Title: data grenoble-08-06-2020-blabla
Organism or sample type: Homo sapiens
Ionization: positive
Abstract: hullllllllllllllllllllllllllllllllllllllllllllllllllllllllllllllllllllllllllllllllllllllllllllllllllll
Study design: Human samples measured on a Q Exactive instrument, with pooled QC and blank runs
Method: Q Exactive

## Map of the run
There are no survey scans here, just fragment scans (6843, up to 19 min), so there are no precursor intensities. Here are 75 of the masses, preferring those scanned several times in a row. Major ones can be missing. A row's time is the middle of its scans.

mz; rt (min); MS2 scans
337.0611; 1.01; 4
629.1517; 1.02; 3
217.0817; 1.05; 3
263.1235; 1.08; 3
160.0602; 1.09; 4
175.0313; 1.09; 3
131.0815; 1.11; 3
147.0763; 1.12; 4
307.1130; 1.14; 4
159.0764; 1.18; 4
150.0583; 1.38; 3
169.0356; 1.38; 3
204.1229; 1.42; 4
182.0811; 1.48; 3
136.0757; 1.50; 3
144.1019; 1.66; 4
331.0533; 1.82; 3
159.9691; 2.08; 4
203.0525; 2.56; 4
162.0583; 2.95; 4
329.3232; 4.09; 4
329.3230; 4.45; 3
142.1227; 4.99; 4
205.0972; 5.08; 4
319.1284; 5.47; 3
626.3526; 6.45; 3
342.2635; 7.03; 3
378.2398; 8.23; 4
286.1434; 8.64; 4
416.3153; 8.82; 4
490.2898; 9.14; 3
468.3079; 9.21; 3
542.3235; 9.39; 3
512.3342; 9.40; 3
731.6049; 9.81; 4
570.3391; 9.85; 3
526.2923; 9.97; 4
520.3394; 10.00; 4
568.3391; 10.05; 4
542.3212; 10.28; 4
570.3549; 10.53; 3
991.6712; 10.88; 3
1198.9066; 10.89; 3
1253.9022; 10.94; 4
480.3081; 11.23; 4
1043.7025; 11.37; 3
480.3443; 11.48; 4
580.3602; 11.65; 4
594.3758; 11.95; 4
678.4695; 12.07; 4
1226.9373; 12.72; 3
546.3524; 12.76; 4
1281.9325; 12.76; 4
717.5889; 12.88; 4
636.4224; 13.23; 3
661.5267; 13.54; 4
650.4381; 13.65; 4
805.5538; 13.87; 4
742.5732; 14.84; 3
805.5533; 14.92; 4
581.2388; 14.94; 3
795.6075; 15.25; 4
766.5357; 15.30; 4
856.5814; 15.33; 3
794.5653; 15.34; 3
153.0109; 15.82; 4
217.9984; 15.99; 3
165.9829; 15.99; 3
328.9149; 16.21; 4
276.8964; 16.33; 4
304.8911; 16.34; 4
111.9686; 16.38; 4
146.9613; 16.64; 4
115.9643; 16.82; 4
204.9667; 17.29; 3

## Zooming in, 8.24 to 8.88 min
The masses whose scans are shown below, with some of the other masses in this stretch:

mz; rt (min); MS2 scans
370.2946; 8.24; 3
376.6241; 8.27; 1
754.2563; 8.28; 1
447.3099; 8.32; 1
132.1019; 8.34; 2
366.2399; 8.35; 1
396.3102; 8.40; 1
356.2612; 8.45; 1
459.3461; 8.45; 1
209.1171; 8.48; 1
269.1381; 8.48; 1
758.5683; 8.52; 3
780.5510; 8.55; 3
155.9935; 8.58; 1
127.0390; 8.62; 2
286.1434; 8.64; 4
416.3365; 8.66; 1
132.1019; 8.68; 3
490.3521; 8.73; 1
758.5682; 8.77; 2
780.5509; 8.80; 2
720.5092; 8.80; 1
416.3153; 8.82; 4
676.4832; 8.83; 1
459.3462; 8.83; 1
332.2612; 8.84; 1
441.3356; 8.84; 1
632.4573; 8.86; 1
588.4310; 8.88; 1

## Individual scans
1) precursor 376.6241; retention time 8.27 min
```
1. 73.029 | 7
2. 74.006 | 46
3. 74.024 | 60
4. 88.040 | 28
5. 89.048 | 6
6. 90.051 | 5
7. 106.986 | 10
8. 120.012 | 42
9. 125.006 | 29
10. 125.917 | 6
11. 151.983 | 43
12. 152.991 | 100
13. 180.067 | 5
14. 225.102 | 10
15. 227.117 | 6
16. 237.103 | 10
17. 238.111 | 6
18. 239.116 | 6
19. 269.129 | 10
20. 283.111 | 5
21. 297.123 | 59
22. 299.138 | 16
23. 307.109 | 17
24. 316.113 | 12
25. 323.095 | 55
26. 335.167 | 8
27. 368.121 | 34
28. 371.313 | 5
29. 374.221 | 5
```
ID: Fragments with one fitting formula: 88.040 C3H6NO2+, 74.024 C2H4NO2+, 73.029 C3H5O2+.

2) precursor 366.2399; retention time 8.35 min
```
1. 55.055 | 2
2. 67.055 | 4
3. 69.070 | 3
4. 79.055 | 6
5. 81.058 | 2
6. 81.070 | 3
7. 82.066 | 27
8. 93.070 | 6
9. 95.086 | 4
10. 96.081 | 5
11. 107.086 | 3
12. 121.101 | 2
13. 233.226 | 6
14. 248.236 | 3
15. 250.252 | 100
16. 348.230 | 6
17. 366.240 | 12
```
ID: Composition C17H37NO5P+; not identified further.

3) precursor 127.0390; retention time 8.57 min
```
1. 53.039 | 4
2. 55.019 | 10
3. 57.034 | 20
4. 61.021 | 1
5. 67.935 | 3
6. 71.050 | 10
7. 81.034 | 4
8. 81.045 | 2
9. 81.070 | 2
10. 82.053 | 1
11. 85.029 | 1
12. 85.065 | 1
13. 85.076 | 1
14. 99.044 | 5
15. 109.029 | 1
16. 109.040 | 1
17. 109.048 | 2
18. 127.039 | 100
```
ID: Composition C6H7O3+; not identified further.
Annotated peaks: 127.039 C6H7O3+ (precursor); 109.029 C6H5O2+ loss of H2O; 99.044 C5H7O2+ loss of CO; 85.029 C4H5O2+ loss of C2H2O; 81.034 C5H5O+ loss of CH2O2; 71.050 C4H7O+ loss of C2O2; 57.034 C3H5O+ loss of C3H2O2; 55.019 C3H3O+ loss of C3H4O2; 53.039 C4H5+ loss of C2H2O3

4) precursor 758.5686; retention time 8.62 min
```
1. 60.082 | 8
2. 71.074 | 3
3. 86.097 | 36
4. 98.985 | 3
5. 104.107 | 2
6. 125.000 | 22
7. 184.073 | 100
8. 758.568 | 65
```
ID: PC 34:2, C42H80NO8P, [M+H]+; phosphatidylcholine by its class-specific fragments.
Annotated peaks: 758.568 C42H81NO8P+ (precursor); 184.073 C5H15NO4P+; 125.000 C2H6O4P+; 86.097 C5H12N+; 60.082 C3H10N+

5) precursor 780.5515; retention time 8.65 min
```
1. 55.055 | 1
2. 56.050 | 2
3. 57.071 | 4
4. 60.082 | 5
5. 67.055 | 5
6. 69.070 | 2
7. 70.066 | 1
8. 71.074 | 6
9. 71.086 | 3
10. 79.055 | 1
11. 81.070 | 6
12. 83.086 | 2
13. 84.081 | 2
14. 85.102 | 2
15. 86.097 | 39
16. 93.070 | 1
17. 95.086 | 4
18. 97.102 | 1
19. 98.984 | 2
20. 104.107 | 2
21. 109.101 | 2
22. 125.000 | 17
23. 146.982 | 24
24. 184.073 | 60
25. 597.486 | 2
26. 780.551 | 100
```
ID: Composition C42H80NNaO8P+; not identified further. Likely class: Glycerophospholipids. This ion alone may not settle the call.
Annotated peaks: 780.551 C42H80NNaO8P+ (precursor); 146.982 C2H5NaO4P+; 95.086 C7H11+; 86.097 C5H12N+; 81.070 C6H9+; 71.086 C5H11+; 67.055 C5H7+; 60.082 C3H10N+; 57.071 C4H9+

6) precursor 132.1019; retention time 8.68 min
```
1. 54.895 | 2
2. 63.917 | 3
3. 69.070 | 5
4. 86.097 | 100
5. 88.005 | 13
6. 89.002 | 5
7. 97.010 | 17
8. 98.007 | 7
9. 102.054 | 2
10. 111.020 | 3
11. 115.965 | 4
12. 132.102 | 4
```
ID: Likely formula C6H13NO2 ([M+H]+, ion C6H14NO2+). Likely class: Carboxylic acids and derivatives.
Annotated peaks: 132.102 C6H14NO2+ (precursor); 86.097 C5H12N+ loss of CH2O2; 69.070 C5H9+ loss of CH5NO2
Candidates for C6H13NO2 [M+H]+, with the chance of each: Leucine, CC(C)CC(N)C(=O)O: 13%; Isoleucine, CCC(C)C(N)C(=O)O: 6%; Norleucine, CCCCC(N)C(=O)O: 4%; not listed: 77%

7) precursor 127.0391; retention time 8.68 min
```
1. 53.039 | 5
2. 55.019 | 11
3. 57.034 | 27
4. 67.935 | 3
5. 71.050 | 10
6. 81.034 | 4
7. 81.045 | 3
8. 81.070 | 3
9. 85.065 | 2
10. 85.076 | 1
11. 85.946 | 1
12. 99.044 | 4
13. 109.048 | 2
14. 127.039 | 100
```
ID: Composition C6H7O3+; not identified further.
Annotated peaks: 127.039 C6H7O3+ (precursor); 99.044 C5H7O2+ loss of CO; 81.034 C5H5O+ loss of CH2O2; 71.050 C4H7O+ loss of C2O2; 57.034 C3H5O+ loss of C3H2O2; 55.019 C3H3O+ loss of C3H4O2; 53.039 C4H5+ loss of C2H2O3

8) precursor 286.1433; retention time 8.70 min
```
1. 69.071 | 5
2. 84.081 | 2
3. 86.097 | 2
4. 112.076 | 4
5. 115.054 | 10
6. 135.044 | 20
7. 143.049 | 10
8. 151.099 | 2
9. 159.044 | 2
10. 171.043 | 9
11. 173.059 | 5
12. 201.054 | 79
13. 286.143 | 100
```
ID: Composition C17H20NO3+; not identified further. Likely class: Benzodioxoles.
Annotated peaks: 286.143 C17H20NO3+ (precursor); 201.054 C12H9O3+ loss of C5H11N; 173.059 C11H9O2+; 143.049 C10H7O+; 135.044 C8H7O2+; 115.054 C9H7+; 112.076 C6H10NO+; 69.071 C5H9+

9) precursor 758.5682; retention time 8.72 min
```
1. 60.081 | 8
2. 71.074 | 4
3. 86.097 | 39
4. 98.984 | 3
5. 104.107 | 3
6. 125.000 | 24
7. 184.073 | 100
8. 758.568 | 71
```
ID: PC 34:2, C42H80NO8P, [M+H]+; phosphatidylcholine by its class-specific fragments. Sum composition; the individual chains are not resolved.
Annotated peaks: 758.568 C42H81NO8P+ (precursor); 184.073 C5H15NO4P+; 125.000 C2H6O4P+; 86.097 C5H12N+; 60.081 C3H10N+

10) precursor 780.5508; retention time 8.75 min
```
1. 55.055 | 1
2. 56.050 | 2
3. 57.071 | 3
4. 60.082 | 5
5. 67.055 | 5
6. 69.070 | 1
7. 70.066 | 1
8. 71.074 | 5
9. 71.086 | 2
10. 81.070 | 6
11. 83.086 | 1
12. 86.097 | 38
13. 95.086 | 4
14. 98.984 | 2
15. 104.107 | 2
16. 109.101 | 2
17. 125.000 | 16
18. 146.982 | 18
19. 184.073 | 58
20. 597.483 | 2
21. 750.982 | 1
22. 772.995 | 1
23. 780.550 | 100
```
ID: Composition C42H80NNaO8P+; not identified further. Likely class: Glycerophospholipids. This ion alone may not settle the call.
Annotated peaks: 780.550 C42H80NNaO8P+ (precursor); 146.982 C2H5NaO4P+; 109.101 C8H13+; 95.086 C7H11+; 86.097 C5H12N+; 81.070 C6H9+; 71.086 C5H11+; 67.055 C5H7+; 60.082 C3H10N+; 57.071 C4H9+

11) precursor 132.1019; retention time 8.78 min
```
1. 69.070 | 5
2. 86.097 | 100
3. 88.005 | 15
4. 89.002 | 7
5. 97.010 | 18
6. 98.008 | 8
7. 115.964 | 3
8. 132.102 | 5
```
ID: Likely formula C6H13NO2 ([M+H]+, ion C6H14NO2+). Likely class: Carboxylic acids and derivatives.
Annotated peaks: 132.102 C6H14NO2+ (precursor); 86.097 C5H12N+ loss of CH2O2; 69.070 C5H9+ loss of CH5NO2
Candidates for C6H13NO2 [M+H]+, with the chance of each: Leucine, CC(C)CC(N)C(=O)O: 13%; Isoleucine, CCC(C)C(N)C(=O)O: 6%; Norleucine, CCCCC(N)C(=O)O: 4%; not listed: 77%

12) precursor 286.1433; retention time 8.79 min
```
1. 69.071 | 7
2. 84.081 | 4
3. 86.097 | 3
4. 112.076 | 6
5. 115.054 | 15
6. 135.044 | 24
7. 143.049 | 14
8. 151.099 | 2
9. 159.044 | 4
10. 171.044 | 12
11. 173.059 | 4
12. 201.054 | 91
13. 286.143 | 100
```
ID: Composition C17H20NO3+; not identified further. Likely class: Benzodioxoles.
Annotated peaks: 286.143 C17H20NO3+ (precursor); 201.054 C12H9O3+ loss of C5H11N; 173.059 C11H9O2+; 171.044 C11H7O2+; 159.044 C10H7O2+; 143.049 C10H7O+; 135.044 C8H7O2+; 115.054 C9H7+; 112.076 C6H10NO+; 69.071 C5H9+

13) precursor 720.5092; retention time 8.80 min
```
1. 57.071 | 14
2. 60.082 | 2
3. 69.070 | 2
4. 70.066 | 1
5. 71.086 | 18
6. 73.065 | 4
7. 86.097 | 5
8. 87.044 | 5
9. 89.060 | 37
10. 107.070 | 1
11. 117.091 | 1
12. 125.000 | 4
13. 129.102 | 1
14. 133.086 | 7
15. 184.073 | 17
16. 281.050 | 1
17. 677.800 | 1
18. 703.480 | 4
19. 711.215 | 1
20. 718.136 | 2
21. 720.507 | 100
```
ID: Fragments with one fitting formula: 89.060 C4H9O2+, 87.044 C4H7O2+, 86.097 C5H12N+, 73.065 C4H9O+, 71.086 C5H11+, 69.070 C5H9+. Often a marker: 89.060 (polyethylene glycol unit); isomers are possible.

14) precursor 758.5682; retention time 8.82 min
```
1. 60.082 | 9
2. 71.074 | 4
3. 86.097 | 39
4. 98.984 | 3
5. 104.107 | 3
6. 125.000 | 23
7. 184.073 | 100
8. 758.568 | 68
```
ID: Fragments are those of a phosphatidylcholine. Mass fits PC 34:2, C42H80NO8P, as [M+H]+.
Annotated peaks: 758.568 C42H81NO8P+ (precursor); 184.073 C5H15NO4P+; 125.000 C2H6O4P+; 86.097 C5H12N+; 60.082 C3H10N+

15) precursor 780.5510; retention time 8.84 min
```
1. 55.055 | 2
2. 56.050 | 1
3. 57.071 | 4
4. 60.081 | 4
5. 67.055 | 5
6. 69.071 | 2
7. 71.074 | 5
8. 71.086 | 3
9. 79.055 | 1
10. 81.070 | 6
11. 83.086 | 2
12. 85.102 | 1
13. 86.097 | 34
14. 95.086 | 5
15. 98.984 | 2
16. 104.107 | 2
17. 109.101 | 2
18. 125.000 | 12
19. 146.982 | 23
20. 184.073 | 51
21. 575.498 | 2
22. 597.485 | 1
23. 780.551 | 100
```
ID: Composition C42H80NNaO8P+; not identified further. Likely class: Glycerophospholipids. This ion alone may not settle the call.
Annotated peaks: 780.551 C42H80NNaO8P+ (precursor); 146.982 C2H5NaO4P+; 109.101 C8H13+; 95.086 C7H11+; 86.097 C5H12N+; 81.070 C6H9+; 71.086 C5H11+; 67.055 C5H7+; 60.081 C3H10N+; 57.071 C4H9+

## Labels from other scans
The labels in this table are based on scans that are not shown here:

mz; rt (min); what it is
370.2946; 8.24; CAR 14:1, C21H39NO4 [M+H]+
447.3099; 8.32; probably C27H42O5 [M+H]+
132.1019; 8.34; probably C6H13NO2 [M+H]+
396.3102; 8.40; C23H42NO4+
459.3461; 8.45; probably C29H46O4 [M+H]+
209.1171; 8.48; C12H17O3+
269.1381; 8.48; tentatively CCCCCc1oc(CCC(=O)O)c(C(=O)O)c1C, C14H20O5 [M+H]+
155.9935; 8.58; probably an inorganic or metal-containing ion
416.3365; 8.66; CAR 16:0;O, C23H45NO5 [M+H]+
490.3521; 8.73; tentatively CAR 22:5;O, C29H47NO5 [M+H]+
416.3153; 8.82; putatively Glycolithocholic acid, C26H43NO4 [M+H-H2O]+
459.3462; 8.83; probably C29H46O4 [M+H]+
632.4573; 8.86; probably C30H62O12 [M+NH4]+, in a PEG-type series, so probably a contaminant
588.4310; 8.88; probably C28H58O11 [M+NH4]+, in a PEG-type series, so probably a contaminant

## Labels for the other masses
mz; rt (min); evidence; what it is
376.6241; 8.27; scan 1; unknown
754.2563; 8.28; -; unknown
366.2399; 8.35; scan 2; probably C17H37NO5P+
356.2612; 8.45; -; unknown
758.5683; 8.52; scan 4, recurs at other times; PC 34:2, C42H80NO8P [M+H]+ (perhaps background, or a peak's tail)
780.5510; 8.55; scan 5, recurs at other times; probably C42H80NNaO8P+ (perhaps background, or a peak's tail)
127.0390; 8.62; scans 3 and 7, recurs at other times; C6H7O3+ (perhaps background, or a peak's tail)
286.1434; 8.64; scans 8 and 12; C17H20NO3+
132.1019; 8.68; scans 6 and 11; probably C6H13NO2 [M+H]+
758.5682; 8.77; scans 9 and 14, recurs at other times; PC 34:2, C42H80NO8P [M+H]+ (perhaps background, or a peak's tail)
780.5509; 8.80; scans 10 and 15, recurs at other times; probably C42H80NNaO8P+ (perhaps background, or a peak's tail)
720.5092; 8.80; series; likely a PEG-type polymer or detergent, in a series with steps of C2H4O
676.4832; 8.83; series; likely a PEG-type polymer or detergent, in a series with steps of C2H4O
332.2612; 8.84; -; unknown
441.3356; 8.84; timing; probably [M+H-H2O]+ of the molecule that gives 459.3462 (C29H46O4)

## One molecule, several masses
- At 8.83 min, 2 masses probably come from one molecule, C29H46O4: 459.3462 [M+H]+ and 441.3356 [M+H-H2O]+.